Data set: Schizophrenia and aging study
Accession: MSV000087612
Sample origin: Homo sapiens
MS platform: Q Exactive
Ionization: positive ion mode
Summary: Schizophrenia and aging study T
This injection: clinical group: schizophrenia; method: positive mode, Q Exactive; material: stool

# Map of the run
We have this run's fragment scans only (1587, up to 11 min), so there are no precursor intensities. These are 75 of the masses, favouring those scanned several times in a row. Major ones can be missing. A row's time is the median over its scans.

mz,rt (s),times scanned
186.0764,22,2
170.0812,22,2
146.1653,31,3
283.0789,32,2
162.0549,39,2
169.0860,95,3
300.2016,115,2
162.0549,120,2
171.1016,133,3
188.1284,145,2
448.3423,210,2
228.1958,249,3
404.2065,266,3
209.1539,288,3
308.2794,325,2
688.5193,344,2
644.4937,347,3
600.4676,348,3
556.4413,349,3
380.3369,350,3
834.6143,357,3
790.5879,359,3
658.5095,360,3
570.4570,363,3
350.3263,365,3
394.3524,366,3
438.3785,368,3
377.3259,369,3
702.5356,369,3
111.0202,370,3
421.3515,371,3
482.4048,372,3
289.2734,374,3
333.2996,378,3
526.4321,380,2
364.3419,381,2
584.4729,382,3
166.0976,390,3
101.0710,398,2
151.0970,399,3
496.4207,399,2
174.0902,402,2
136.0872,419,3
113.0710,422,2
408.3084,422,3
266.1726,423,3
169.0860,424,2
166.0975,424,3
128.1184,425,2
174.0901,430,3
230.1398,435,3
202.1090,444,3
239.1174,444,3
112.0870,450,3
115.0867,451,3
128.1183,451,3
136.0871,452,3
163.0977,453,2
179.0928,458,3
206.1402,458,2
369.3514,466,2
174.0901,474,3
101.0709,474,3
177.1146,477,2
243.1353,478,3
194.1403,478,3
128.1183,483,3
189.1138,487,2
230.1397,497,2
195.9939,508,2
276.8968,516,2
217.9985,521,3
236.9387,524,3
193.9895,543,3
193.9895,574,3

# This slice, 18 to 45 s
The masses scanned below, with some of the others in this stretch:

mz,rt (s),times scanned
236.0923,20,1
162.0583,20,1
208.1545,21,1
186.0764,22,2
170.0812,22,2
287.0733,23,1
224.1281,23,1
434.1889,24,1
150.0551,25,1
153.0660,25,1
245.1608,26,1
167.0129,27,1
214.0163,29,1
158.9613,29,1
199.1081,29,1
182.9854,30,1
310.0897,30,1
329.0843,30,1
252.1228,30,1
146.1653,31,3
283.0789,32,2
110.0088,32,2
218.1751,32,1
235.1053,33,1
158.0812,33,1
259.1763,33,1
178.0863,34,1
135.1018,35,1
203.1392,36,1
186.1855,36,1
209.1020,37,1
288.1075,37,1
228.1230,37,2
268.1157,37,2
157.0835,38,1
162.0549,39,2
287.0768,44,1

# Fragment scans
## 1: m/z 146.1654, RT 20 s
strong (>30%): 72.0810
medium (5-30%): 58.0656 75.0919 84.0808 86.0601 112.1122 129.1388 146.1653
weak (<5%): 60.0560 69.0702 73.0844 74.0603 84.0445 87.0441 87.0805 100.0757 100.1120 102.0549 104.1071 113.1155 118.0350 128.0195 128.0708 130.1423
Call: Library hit: spermidine; C7H19N3; [M+H]+; NCCCCNCCCN. Stereochemistry is not determined.
Peak assignments: 146.1653: C7H20N3+ precursor; 129.1388: C7H17N2+ (NH3 lost); 75.0919: C3H11N2+ (C4H9N lost); 72.0810: C4H10N+ (C3H10N2 lost); 58.0656: C3H8N+ (C4H12N2 lost)

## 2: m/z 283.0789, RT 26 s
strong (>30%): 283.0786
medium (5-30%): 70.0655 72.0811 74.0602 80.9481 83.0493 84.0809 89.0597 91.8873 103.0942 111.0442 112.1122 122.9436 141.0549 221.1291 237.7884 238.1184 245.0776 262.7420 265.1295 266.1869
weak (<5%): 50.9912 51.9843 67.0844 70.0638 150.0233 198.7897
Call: Fragments with one fitting formula: 141.0549 C7H9O3+, 111.0442 C6H7O2+, 89.0597 C4H9O2+, 83.0493 C5H7O+, 74.0602 C3H8NO+, 72.0811 C4H10N+, 70.0655 C4H8N+. Commonly read as 89.0597 (polyethylene glycol unit), 70.0655 (proline immonium), though other structures fit.

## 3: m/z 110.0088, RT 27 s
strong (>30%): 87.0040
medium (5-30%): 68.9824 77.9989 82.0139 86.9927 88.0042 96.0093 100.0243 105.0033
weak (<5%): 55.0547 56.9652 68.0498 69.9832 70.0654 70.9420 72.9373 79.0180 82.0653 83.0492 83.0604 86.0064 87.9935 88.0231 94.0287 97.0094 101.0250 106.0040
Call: Reads as magnesium adduct ion (MgC3H4NO2+). Confidence 0.94.

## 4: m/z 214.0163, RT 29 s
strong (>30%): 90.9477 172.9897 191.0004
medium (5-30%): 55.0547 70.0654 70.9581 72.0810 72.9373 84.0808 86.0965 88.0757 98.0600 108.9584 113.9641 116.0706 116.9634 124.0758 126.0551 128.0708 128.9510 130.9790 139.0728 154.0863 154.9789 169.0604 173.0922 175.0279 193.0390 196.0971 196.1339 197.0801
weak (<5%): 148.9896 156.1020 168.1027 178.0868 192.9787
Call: Reads as iron adduct ion (FeC7H12NO3+). Confidence 0.85.

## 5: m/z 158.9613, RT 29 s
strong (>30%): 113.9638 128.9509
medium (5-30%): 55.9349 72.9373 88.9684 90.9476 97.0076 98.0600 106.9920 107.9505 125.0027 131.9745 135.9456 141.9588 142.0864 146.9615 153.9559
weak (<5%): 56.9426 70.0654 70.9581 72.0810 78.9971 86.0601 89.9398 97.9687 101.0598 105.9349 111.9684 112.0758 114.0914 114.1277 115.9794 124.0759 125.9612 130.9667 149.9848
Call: Reads as salt cluster ion. Confidence 0.80.

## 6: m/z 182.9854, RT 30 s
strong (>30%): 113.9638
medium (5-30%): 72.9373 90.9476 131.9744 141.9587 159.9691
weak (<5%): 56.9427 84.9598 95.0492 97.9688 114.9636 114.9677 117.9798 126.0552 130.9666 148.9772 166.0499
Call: Reads as inorganic or metal-containing ion. Confidence 0.80.

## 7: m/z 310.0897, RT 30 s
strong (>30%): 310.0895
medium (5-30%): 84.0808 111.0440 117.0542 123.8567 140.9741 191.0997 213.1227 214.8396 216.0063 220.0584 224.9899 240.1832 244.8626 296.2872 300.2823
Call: Tentative composition C12H17NNaO7+. Another ion of the same compound would help confirm this.

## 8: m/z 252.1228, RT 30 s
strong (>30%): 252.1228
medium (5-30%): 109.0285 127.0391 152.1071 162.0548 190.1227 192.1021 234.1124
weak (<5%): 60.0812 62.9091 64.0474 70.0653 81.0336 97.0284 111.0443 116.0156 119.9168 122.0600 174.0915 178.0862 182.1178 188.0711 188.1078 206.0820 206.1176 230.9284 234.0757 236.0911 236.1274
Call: Ion formula C13H18NO4+; adduct and structure open. Confidence 0.97.
Peak assignments: 252.1228: C13H18NO4+ precursor; 236.0911: C12H14NO4+ (CH4 lost); 234.1124: C13H16NO3+ (H2O lost); 206.1176: C12H16NO2+ (CH2O2 lost); 206.0820: C11H12NO3+ (C2H6O lost); 192.1021: C11H14NO2+ (C2H4O2 lost); 190.1227: C12H16NO+ (CH2O3 lost); 188.1078: C12H14NO+ (CH2O2 + H2O lost); 188.0711: C11H10NO2+; 182.1178: C10H16NO2+ (C3H2O2 lost); 178.0862: C10H12NO2+ (C3H6O2 lost); 174.0915: C11H12NO+ (C2H6O3 lost); 162.0548: C9H8NO2+ (C4H10O2 lost); 152.1071: C9H14NO+; 127.0391: C6H7O3+; 122.0600: C7H8NO+; 111.0443: C6H7O2+; 109.0285: C6H5O2+; 97.0284: C5H5O2+; 81.0336: C5H5O+; 70.0653: C4H8N+; 60.0812: C3H10N+

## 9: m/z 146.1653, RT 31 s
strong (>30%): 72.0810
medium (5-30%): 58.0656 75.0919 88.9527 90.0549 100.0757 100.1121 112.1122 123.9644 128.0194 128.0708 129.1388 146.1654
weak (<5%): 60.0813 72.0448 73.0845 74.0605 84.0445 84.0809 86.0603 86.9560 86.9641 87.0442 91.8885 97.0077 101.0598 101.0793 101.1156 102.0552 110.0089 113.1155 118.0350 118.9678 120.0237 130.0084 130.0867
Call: [M+H]+ of C7H19N3: spermidine, NCCCCNCCCN. Confidence 0.91.
Structure candidates for C7H19N3 [M+H]+, most likely first: spermidine, NCCCCNCCCN 0.91; not listed 0.09
Peak assignments: 146.1654: C7H20N3+ precursor; 129.1388: C7H17N2+ (NH3 lost); 100.1121: C6H14N+ (CH6N2 lost); 75.0919: C3H11N2+ (C4H9N lost); 72.0810: C4H10N+ (C3H10N2 lost); 58.0656: C3H8N+ (C4H12N2 lost)

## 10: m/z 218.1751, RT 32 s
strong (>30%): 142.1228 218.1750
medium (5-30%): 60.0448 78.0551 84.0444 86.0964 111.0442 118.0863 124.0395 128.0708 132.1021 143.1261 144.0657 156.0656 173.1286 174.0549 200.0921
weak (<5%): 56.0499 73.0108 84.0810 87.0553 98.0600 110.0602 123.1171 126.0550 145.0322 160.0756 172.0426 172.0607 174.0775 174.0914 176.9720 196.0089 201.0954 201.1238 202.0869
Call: Ion formula C11H24NO3+; adduct and structure open. Confidence 0.97.
Peak assignments: 218.1750: C11H24NO3+ precursor; 142.1228: C8H16NO+ (C3H8O2 lost); 132.1021: C6H14NO2+ (C5H10O lost); 118.0863: C5H12NO2+; 111.0442: C6H7O2+; 86.0964: C5H12N+; 84.0810: C5H10N+; 84.0444: C4H6NO+; 78.0551: C2H8NO2+; 60.0448: C2H6NO+; 56.0499: C3H6N+

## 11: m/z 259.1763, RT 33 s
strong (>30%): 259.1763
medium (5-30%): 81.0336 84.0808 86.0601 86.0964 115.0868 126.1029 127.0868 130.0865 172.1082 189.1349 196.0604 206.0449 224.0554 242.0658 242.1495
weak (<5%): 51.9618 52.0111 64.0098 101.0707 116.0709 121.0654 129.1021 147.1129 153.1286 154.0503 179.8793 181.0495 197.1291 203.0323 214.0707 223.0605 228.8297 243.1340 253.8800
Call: Ion formula C11H23N4O3+; adduct and structure open. Confidence 0.97.
Peak assignments: 259.1763: C11H23N4O3+ precursor; 242.1495: C11H20N3O3+ (NH3 lost); 197.1291: C10H17N2O2+ (CH6N2O lost); 189.1349: C7H17N4O2+ (C4H6O lost); 172.1082: C7H14N3O2+ (C4H9NO lost); 147.1129: C6H15N2O2+; 130.0865: C6H12NO2+; 129.1021: C6H13N2O+; 127.0868: C6H11N2O+; 126.1029: C6H12N3+; 121.0654: C8H9O+; 116.0709: C5H10NO2+; 115.0868: C5H11N2O+; 101.0707: C4H9N2O+; 86.0964: C5H12N+; 86.0601: C4H8NO+; 84.0808: C5H10N+; 81.0336: C5H5O+

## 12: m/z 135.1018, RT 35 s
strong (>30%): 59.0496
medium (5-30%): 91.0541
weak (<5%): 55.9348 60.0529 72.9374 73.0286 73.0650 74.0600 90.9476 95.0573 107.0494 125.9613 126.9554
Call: C6H15O3+; most likely C6H14O3 as [M+H]+. No structure assigned. Confidence 0.99.
Structure candidates for C6H14O3 [M+H]+, most likely first: Diglyme, COCCOCCOC 0.44; poly(propylene glycol) macromolecule, CC(O)COC(C)CO 0.04; not listed 0.52
Peak assignments: 59.0496: C3H7O+ (C3H8O2 lost)

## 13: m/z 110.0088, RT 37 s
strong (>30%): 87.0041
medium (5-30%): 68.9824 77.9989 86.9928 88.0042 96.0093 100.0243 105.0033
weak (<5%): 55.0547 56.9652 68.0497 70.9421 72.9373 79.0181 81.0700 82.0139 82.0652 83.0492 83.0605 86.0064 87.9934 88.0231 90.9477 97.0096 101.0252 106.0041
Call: Reads as magnesium adduct ion (MgC3H4NO2+). Confidence 0.94.

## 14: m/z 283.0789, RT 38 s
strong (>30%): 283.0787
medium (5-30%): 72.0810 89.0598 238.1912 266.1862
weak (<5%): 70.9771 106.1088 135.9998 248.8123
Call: Tentative composition C11H16NaO7+. Another ion of the same compound would help confirm this.

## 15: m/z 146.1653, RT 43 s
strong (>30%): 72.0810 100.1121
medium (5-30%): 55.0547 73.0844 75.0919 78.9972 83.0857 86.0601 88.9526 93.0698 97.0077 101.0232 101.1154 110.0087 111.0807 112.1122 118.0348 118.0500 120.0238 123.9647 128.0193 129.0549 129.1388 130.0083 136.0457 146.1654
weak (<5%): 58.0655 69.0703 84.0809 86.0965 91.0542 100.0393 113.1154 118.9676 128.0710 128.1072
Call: [M+H]+ of C7H19N3, probably spermidine, NCCCCNCCCN. Confidence 0.88.
Structure candidates for C7H19N3 [M+H]+, most likely first: spermidine, NCCCCNCCCN 0.88; not listed 0.12
Peak assignments: 146.1654: C7H20N3+ precursor; 129.1388: C7H17N2+ (NH3 lost); 100.1121: C6H14N+ (CH6N2 lost); 86.0965: C5H12N+ (C2H8N2 lost); 75.0919: C3H11N2+ (C4H9N lost); 72.0810: C4H10N+ (C3H10N2 lost); 69.0703: C5H9+; 58.0655: C3H8N+ (C4H12N2 lost); 55.0547: C4H7+

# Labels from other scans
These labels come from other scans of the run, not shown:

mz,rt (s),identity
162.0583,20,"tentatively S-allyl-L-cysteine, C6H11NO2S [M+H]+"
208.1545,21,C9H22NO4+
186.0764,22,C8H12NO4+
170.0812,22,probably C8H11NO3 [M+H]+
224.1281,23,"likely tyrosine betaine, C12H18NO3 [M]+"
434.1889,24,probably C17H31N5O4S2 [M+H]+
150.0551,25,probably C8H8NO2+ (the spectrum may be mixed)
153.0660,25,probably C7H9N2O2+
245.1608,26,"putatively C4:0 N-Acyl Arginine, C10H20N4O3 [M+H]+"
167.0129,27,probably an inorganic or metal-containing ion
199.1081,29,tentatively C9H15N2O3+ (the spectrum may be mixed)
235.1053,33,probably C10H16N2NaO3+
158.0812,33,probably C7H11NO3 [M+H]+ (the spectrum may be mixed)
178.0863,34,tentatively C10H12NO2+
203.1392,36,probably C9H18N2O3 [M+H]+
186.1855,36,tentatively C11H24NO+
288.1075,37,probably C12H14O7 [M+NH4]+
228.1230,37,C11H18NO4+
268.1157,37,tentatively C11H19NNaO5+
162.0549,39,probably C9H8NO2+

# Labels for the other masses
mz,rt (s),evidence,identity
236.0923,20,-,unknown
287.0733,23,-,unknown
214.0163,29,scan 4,probably an iron adduct ion
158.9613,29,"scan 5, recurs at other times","probably a salt cluster ion (perhaps background, or a peak's tail)"
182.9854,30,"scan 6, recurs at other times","probably an inorganic or metal-containing ion (perhaps background, or a peak's tail)"
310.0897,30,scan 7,tentatively C12H17NNaO7+
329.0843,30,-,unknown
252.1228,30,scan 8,C13H18NO4+
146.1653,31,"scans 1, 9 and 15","putatively spermidine, C7H19N3 [M+H]+"
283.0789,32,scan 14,tentatively C11H16NaO7+
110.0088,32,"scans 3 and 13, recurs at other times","probably a magnesium adduct ion (perhaps background, or a peak's tail)"
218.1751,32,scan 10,C11H24NO3+
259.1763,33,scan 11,C11H23N4O3+
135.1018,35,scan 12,probably C6H14O3 [M+H]+
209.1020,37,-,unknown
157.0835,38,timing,probably [M+Na]+ of the molecule that gives 135.1018 (C6H14O3)
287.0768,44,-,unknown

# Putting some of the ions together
- At 35 s, 2 masses probably come from one molecule, C6H14O3: 135.1018 [M+H]+ and 157.0835 [M+Na]+.